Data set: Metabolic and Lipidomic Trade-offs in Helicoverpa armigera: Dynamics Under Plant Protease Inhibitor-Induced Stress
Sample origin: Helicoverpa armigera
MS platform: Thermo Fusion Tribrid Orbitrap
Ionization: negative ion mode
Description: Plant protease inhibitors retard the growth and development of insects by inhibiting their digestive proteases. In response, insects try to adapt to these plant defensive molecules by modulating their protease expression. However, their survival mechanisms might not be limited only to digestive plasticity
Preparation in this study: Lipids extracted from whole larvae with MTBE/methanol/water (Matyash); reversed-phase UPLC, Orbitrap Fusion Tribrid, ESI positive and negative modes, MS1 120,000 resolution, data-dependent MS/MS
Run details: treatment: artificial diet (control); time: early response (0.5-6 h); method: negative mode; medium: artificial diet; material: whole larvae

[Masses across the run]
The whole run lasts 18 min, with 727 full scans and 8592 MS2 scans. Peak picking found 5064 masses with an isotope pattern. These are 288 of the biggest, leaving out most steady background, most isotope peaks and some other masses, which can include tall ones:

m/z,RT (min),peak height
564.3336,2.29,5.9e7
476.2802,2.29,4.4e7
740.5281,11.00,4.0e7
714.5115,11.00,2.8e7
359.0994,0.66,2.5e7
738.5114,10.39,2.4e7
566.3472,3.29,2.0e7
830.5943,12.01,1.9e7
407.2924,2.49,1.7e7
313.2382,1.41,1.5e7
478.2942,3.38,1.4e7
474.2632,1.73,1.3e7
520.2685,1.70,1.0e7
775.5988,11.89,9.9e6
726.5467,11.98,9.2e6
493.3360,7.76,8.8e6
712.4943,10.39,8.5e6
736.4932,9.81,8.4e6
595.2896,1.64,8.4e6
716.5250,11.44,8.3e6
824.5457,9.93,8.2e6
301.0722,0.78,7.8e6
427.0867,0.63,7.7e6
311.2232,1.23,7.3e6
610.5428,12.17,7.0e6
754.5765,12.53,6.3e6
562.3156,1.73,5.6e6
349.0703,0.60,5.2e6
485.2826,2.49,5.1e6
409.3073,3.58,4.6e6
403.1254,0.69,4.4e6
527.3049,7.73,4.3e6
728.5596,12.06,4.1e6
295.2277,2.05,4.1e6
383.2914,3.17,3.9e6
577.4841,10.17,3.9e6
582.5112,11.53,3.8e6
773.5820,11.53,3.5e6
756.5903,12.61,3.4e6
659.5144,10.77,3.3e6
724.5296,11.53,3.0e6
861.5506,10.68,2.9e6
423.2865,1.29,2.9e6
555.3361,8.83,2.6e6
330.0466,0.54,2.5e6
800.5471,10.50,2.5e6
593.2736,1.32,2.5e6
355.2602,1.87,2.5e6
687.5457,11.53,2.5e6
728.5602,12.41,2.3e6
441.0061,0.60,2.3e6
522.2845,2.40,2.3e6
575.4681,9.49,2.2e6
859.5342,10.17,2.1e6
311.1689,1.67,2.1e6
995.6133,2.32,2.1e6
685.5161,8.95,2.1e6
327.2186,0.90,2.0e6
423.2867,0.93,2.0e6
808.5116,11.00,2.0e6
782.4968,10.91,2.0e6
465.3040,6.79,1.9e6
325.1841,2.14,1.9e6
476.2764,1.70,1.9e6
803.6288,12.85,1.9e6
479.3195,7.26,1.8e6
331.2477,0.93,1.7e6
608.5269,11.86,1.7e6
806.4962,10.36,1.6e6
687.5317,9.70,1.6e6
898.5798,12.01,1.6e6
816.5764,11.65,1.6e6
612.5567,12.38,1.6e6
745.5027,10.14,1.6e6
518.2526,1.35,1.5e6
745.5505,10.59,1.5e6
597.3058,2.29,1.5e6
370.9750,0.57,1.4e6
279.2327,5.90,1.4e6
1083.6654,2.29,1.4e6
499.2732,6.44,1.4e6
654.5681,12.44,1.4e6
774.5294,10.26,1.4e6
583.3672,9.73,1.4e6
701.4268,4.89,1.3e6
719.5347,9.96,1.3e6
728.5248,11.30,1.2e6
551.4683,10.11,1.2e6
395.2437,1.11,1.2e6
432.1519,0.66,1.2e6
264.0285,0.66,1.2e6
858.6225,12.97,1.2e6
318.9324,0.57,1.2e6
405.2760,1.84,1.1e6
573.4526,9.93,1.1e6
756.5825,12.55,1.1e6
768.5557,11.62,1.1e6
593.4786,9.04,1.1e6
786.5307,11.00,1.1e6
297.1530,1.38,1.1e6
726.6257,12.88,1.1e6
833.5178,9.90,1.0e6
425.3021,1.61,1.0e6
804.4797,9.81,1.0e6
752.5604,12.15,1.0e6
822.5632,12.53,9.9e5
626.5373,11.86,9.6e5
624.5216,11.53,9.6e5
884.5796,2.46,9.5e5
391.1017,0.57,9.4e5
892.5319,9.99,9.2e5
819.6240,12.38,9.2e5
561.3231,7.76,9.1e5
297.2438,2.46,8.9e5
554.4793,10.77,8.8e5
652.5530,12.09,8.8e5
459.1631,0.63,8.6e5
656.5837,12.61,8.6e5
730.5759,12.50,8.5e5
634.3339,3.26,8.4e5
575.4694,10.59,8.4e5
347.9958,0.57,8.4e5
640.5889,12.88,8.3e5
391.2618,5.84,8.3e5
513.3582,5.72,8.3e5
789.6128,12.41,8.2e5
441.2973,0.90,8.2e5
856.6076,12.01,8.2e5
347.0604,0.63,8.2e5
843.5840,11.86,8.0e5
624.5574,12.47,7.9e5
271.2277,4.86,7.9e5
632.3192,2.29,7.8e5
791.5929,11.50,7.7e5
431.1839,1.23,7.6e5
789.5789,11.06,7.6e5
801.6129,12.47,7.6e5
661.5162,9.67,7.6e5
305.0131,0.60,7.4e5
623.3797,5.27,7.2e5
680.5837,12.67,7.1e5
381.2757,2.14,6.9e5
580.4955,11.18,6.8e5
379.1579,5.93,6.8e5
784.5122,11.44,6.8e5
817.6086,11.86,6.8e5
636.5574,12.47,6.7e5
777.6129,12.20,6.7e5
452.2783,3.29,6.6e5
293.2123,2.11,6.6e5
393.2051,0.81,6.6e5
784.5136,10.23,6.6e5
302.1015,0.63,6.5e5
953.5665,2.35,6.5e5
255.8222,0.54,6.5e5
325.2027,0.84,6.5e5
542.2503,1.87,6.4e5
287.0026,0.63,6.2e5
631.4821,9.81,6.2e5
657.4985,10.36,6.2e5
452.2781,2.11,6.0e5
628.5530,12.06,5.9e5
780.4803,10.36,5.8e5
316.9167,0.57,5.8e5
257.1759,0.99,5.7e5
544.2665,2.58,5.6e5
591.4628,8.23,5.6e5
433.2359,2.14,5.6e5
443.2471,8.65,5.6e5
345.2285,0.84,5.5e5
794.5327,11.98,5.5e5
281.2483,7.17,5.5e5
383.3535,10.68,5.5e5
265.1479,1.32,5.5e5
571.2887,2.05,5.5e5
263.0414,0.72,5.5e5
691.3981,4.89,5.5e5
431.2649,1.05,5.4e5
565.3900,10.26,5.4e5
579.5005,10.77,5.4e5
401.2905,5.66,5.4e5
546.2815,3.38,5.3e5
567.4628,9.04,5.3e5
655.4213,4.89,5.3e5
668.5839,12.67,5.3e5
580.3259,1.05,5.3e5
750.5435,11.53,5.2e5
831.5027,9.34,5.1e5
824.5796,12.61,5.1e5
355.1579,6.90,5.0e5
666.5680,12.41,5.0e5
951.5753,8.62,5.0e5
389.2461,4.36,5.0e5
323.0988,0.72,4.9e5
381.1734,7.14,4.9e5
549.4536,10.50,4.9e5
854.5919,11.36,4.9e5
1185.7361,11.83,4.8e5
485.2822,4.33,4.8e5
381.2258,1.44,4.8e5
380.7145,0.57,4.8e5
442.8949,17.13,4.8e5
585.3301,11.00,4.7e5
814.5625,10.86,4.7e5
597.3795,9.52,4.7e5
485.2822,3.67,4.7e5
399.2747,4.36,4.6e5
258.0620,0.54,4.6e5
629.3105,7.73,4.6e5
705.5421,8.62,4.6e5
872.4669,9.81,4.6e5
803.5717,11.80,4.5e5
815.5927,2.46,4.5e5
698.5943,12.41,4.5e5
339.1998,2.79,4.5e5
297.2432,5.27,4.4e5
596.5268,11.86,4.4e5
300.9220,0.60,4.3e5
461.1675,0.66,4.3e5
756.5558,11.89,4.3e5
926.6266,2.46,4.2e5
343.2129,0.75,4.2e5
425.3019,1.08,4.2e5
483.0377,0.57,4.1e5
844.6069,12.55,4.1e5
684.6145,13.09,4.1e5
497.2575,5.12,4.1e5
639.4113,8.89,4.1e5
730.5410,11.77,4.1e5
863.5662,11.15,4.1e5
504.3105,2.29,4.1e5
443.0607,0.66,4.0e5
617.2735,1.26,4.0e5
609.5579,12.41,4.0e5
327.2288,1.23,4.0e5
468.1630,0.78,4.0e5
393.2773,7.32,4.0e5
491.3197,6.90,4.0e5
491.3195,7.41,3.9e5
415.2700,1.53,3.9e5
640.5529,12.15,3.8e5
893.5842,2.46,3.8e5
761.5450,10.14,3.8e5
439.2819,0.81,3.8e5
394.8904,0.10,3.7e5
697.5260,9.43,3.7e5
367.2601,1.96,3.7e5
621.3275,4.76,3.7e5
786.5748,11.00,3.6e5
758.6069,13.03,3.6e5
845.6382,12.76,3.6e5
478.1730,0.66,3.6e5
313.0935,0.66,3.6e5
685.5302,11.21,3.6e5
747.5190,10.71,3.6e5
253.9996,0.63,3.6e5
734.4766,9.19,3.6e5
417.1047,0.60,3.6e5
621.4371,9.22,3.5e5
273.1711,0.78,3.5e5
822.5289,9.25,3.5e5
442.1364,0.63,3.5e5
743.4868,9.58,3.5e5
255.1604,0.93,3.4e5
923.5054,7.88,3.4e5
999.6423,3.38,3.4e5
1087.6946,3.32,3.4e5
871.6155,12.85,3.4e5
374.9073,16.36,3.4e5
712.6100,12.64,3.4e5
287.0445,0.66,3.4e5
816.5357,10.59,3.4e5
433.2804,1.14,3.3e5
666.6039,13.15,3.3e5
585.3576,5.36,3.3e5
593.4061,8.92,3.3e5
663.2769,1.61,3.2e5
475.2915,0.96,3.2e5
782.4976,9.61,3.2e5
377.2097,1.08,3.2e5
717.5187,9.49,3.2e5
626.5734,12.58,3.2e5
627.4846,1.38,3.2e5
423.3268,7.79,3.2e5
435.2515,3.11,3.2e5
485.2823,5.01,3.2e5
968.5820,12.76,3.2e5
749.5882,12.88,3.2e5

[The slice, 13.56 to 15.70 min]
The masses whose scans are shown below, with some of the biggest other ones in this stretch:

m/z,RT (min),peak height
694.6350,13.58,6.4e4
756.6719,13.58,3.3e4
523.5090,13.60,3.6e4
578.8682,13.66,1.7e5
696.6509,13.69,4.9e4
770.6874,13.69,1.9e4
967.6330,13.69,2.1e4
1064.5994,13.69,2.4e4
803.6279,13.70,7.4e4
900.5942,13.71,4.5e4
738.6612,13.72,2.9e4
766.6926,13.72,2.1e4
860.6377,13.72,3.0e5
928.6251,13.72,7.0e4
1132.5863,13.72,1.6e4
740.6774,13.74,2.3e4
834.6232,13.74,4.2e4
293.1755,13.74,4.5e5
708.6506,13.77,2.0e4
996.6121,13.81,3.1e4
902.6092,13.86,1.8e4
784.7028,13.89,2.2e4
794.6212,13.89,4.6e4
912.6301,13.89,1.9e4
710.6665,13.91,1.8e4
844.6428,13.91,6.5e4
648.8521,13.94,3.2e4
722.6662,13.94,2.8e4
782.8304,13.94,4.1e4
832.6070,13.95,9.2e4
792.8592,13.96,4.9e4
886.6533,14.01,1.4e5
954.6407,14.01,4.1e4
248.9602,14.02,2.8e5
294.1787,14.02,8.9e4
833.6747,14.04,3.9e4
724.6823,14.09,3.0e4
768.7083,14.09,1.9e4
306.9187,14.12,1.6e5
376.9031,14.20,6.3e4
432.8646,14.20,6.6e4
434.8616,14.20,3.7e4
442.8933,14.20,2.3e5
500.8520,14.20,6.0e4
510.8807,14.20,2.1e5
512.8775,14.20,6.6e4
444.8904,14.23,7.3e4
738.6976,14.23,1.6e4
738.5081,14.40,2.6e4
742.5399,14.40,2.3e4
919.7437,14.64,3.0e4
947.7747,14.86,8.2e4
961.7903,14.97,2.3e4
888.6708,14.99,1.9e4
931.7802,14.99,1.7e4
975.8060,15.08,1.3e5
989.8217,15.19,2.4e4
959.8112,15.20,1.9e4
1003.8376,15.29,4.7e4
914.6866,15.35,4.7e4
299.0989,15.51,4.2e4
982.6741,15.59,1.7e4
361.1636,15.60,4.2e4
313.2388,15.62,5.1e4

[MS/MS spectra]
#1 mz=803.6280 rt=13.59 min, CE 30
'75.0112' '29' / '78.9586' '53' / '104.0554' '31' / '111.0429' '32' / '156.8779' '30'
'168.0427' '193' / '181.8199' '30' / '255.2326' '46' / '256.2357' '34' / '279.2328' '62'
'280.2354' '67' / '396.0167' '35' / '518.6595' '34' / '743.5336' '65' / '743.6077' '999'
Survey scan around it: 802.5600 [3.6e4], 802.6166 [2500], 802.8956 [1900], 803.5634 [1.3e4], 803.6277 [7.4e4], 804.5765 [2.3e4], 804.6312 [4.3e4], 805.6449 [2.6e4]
Fragments are those of a sphingomyelin. Mass fits SM 38:1;O2, C43H87N2O6P, as [M+HCOO]-. Only the total of carbons and double bonds is known.
Assigned peaks: 743.6077 C42H84N2O6P- loss of C2H4O2 | 279.2328 C18H31O2- | 255.2326 C16H31O2- | 168.0427 C4H11NO4P- | 78.9586 O3P-

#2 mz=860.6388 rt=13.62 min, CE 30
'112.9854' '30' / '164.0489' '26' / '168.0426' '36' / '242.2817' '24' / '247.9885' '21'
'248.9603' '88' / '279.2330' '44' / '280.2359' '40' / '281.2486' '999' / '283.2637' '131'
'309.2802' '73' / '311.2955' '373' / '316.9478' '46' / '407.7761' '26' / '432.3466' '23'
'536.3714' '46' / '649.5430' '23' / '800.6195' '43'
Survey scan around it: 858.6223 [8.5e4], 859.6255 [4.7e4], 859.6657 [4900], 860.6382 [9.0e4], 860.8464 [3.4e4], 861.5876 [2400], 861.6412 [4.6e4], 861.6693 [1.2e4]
Lipid: PC 18:1_20:0 (C46H90NO8P, [M+HCOO]-).
Assigned peaks: 800.6195 C45H87NO8P- loss of C2H4O2 | 536.3714 C27H55NO7P- | 311.2955 C20H39O2- | 309.2802 C20H37O2- | 283.2637 C18H35O2- | 281.2486 C18H33O2- | 279.2330 C18H31O2-

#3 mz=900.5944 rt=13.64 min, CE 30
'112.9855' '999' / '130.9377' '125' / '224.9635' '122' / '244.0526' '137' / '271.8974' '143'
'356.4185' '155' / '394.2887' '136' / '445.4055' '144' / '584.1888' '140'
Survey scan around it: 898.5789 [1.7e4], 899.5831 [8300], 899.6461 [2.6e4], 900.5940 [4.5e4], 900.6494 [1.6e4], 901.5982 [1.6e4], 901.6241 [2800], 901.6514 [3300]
The ion is C46H88NNaO12P-. This ion alone may not settle the call.
Assigned peaks: 445.4055 C30H53O2- | 112.9855 C2H2NaO4-

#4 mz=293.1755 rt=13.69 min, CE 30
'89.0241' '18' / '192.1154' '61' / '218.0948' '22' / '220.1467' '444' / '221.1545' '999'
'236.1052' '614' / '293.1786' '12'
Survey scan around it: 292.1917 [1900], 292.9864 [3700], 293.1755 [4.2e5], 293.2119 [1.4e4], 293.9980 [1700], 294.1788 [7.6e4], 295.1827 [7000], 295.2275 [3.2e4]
Level 4: C17H25O4-.
Assigned peaks: 293.1786 C17H25O4- precursor | 236.1052 C13H16O4-• | 221.1545 C14H21O2- loss of C3H4O2 | 220.1467 C14H20O2-•

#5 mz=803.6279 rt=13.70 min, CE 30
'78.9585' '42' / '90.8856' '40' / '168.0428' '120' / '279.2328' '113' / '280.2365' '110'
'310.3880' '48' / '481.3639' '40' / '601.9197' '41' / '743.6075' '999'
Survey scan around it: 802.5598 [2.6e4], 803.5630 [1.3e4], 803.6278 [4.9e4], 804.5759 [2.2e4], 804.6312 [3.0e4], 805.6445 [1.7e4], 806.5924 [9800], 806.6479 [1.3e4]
sphingomyelin; SM 38:1;O2; C43H87N2O6P; [M+HCOO]-. Only the total of carbons and double bonds is known.
Assigned peaks: 743.6075 C42H84N2O6P- loss of C2H4O2 | 279.2328 C18H31O2- | 168.0428 C4H11NO4P- | 78.9585 O3P-

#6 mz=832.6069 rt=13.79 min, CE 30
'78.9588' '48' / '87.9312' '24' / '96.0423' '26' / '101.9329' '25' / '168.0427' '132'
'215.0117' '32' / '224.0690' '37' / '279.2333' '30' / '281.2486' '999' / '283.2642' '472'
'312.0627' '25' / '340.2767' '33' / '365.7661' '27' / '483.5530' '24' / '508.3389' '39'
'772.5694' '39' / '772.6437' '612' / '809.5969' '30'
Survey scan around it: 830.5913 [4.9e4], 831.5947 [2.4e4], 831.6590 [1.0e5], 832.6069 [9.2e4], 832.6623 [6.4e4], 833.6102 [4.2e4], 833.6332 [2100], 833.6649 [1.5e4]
[M+HCOO]- of PC 36:1, C44H86NO8P.
Assigned peaks: 283.2642 C18H35O2- | 281.2486 C18H33O2- | 168.0427 C4H11NO4P- | 78.9588 O3P-

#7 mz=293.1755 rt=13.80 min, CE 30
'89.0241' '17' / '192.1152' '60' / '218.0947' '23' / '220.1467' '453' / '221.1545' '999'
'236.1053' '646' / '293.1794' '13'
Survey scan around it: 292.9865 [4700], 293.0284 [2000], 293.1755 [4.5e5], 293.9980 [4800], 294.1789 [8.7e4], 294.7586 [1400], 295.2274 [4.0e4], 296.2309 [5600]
Level 4: C17H26O4 | [M-H]-.
Assigned peaks: 236.1053 C13H16O4-• | 221.1545 C14H21O2- loss of C3H4O2 | 220.1467 C14H20O2-•

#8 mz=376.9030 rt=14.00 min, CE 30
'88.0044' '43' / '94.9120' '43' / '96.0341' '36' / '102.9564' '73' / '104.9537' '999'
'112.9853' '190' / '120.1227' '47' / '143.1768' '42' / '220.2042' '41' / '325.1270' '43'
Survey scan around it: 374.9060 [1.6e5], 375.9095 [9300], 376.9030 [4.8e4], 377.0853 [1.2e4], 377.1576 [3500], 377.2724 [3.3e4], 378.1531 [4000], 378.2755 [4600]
Likely inorganic or metal-containing ion. The spectrum may be mixed.

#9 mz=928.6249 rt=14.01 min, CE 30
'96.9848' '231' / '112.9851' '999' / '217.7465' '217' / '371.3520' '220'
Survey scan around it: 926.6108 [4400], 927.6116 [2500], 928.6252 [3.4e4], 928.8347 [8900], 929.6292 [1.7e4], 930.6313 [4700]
This mass peaks at the same time as that of scan 2, and together they fit one molecule, C46H90NO8P, as [M+HCOO]- there and [M+HCOO+HCOONa]- here. So this ion is probably C48H92NNaO12P-.
Assigned peaks: 371.3520 C23H47O3- | 112.9851 C2H2NaO4-

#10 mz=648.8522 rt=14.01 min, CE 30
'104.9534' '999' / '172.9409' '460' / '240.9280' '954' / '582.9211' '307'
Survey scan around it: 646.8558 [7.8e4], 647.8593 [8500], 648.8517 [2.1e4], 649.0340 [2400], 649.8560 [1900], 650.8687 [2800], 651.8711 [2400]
Likely inorganic or metal-containing ion.

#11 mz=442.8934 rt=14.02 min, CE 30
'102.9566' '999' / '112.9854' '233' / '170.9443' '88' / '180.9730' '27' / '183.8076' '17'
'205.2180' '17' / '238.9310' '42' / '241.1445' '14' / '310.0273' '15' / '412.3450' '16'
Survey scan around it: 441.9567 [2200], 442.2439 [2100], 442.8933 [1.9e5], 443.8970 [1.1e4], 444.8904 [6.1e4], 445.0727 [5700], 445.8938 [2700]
Likely inorganic or metal-containing ion.

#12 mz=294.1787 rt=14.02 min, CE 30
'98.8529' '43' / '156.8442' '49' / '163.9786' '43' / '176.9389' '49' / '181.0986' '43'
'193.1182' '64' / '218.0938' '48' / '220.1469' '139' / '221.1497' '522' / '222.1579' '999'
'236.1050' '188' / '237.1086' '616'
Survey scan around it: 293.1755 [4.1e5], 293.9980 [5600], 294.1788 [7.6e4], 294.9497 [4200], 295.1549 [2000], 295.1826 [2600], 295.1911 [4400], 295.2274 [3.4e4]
The ion is C17H25O4-. The selected precursor is its M+1 isotope peak.

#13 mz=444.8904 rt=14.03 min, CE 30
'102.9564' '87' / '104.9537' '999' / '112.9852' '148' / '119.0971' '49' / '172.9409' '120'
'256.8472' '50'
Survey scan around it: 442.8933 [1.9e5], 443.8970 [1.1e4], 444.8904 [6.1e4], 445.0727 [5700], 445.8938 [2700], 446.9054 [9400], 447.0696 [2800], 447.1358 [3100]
Likely inorganic or metal-containing ion.

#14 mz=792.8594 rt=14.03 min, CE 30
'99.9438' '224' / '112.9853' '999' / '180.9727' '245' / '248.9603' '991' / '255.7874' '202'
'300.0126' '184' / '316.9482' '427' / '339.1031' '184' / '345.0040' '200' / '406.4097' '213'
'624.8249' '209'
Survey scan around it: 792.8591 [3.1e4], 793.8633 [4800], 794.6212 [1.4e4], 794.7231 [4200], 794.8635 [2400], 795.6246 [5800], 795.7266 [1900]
Reads as salt cluster ion (C12H8O20F6Na9-).

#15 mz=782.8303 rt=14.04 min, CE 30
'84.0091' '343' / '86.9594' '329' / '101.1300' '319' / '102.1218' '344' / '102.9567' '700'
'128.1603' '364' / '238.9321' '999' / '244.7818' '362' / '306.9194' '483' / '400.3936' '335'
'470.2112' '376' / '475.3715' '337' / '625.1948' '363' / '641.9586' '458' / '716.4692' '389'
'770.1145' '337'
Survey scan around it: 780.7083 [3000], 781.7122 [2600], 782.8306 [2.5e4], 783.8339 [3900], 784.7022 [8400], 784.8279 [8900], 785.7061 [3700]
Reads as salt cluster ion (C11H11O22ClNa11-). A better scan would help confirm this.

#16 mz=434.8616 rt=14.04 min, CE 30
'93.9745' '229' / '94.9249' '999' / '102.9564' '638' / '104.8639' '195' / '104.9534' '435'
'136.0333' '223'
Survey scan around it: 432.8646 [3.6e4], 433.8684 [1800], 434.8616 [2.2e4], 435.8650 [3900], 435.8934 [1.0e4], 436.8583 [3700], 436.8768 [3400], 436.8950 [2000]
Likely inorganic or metal-containing ion.

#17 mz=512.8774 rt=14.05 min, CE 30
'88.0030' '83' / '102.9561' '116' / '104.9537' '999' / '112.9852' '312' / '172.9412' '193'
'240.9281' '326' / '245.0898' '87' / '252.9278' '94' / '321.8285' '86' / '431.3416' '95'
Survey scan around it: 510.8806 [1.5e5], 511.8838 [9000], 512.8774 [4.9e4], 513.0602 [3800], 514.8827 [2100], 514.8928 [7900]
Likely inorganic or metal-containing ion.

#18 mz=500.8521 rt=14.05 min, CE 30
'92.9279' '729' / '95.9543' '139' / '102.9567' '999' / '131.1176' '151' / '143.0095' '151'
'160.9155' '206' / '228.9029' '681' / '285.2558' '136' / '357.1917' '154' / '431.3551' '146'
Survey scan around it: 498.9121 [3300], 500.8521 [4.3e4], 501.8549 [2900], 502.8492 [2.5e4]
Likely inorganic or metal-containing ion.

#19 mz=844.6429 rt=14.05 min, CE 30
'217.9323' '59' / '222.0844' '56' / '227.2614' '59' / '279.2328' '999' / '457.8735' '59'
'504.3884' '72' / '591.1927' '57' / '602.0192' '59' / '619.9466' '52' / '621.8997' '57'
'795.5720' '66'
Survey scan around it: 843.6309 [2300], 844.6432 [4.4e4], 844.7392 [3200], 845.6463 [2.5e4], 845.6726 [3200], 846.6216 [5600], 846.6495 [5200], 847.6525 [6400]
A weak lead: PC O-38:2, C46H90NO7P, [M+HCOO]-.
Assigned peaks: 279.2328 C18H31O2-

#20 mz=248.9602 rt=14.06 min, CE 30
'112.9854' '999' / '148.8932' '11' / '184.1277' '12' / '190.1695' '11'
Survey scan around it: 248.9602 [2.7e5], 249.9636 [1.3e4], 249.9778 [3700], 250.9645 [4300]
Likely inorganic or metal-containing ion.

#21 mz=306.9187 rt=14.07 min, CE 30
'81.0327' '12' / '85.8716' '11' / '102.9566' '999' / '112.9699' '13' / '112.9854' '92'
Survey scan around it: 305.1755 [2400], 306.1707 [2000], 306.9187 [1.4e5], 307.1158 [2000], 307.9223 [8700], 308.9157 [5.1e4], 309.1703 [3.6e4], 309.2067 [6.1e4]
Likely inorganic or metal-containing ion.

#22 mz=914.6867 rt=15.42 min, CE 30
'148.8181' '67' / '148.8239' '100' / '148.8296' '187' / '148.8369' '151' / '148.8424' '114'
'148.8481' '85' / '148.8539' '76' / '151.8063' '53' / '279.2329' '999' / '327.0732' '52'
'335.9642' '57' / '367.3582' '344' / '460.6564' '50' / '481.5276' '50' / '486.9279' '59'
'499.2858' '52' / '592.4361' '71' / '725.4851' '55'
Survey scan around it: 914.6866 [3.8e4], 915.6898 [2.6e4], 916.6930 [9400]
The ion is C51H97NO10P-. Class: Glycerophospholipids.
Assigned peaks: 592.4361 C31H63NO7P- | 367.3582 C24H47O2- | 279.2329 C18H31O2-

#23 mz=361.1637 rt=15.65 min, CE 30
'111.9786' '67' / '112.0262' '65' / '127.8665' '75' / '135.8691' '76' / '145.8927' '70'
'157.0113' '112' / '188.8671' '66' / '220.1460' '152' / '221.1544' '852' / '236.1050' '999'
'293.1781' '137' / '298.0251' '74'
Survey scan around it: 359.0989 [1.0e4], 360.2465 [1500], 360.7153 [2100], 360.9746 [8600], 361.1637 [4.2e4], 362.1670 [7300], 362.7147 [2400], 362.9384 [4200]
[M-H+HCOONa]- of C17H26O4; best candidate, uncertain: CC(C)(C)C1=CC(O)(CCC(=O)O)C=C(C(C)(C)C)C1=O. This ion alone may not settle the call.
Assigned peaks: 236.1050 C13H16O4-• | 221.1544 C14H21O2- | 220.1460 C14H20O2-• | 157.0113 C4H6NaO5-

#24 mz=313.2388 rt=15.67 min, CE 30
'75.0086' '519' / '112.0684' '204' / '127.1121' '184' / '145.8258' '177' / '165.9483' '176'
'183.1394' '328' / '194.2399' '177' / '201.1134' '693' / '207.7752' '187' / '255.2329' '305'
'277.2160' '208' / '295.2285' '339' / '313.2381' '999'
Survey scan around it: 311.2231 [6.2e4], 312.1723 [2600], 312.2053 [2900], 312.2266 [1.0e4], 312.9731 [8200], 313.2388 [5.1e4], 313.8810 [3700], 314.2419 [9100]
Probably FA 18:1;O2, C18H34O4, as [M-H]-.
Assigned peaks: 313.2381 C18H33O4- precursor | 295.2285 C18H31O3- loss of H2O | 277.2160 C18H29O2- loss of 2 H2O | 255.2329 C16H31O2- loss of C2H2O2 | 201.1134 C10H17O4- | 183.1394 C11H19O2- | 127.1121 C8H15O- | 75.0086 C2H3O3-

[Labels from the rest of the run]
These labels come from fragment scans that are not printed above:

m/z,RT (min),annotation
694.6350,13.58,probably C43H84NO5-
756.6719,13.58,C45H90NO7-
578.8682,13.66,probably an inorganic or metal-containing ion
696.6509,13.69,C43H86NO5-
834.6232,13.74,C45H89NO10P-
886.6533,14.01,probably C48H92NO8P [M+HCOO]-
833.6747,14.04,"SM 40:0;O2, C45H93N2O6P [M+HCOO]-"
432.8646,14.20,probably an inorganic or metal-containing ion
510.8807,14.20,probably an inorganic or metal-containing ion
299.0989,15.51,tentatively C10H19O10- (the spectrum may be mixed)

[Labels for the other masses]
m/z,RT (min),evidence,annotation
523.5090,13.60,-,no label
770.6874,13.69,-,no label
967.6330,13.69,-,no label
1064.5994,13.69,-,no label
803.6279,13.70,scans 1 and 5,"SM 38:1;O2, C43H87N2O6P [M+HCOO]-"
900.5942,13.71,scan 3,probably C46H88NNaO12P-
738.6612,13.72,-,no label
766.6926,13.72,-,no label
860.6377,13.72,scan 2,"PC 18:1_20:0, C46H90NO8P [M+HCOO]-"
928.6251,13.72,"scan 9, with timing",probably [M+HCOO+HCOONa]- of the molecule that gives 860.6377 (PC 18:1_20:0)
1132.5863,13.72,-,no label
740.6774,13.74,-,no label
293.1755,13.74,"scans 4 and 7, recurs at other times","probably C17H26O4 [M-H]- (perhaps background, or a peak's tail)"
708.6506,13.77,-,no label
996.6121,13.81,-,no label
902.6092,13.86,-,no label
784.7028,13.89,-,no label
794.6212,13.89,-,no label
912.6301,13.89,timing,probably [M+HCOO+HCOONa]- of the molecule that gives 844.6428 (tentatively PC O-38:2)
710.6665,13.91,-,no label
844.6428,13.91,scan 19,"tentatively PC O-38:2, C46H90NO7P [M+HCOO]-"
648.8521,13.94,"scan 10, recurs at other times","probably an inorganic or metal-containing ion (perhaps background, or a peak's tail)"
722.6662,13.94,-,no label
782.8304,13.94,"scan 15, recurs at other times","probably a salt cluster ion (perhaps background, or a peak's tail)"
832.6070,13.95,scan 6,"PC 36:1, C44H86NO8P [M+HCOO]-"
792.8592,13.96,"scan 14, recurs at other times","probably a salt cluster ion (perhaps background, or a peak's tail)"
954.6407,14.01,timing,probably [M+HCOO+HCOONa]- of the molecule that gives 886.6533 (C48H92NO8P)
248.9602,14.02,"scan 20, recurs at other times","probably an inorganic or metal-containing ion (perhaps background, or a peak's tail)"
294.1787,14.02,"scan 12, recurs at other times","perhaps an isotope peak of C17H25O4- (perhaps background, or a peak's tail)"
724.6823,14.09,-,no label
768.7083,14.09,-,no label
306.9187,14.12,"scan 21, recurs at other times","probably an inorganic or metal-containing ion (perhaps background, or a peak's tail)"
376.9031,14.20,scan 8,probably an inorganic or metal-containing ion
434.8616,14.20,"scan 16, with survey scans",probably an isotope peak of 432.8646
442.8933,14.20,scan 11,probably an inorganic or metal-containing ion
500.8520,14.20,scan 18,probably an inorganic or metal-containing ion
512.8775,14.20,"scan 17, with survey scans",probably an isotope peak of 510.8807
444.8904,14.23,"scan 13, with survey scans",probably an isotope peak of 442.8933
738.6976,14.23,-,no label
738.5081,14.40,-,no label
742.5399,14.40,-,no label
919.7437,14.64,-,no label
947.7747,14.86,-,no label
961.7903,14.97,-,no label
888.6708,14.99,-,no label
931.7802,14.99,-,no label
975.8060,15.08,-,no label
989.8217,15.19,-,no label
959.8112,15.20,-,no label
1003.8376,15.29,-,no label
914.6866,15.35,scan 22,C51H97NO10P-
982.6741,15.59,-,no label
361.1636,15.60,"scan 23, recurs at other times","tentatively CC(C)(C)C1=CC(O)(CCC(=O)O)C=C(C(C)(C)C)C1=O, C17H26O4 [M-H+HCOONa]-, usually a lab contaminant (perhaps background, or a peak's tail)"
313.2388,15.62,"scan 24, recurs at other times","likely FA 18:1;O2, C18H34O4 [M-H]- (perhaps background, or a peak's tail)"

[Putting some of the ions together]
- At 13.72 min, 2 masses probably come from one molecule, PC 18:1_20:0 (C46H90NO8P): 860.6377 [M+HCOO]- and 928.6251 [M+HCOO+HCOONa]-.
- At 13.91 min, 2 masses probably come from one molecule, tentatively PC O-38:2 (C46H90NO7P): 844.6428 [M+HCOO]- and 912.6301 [M+HCOO+HCOONa]-.
- At 14.01 min, 2 masses probably come from one molecule, C48H92NO8P: 886.6533 [M+HCOO]- and 954.6407 [M+HCOO+HCOONa]-.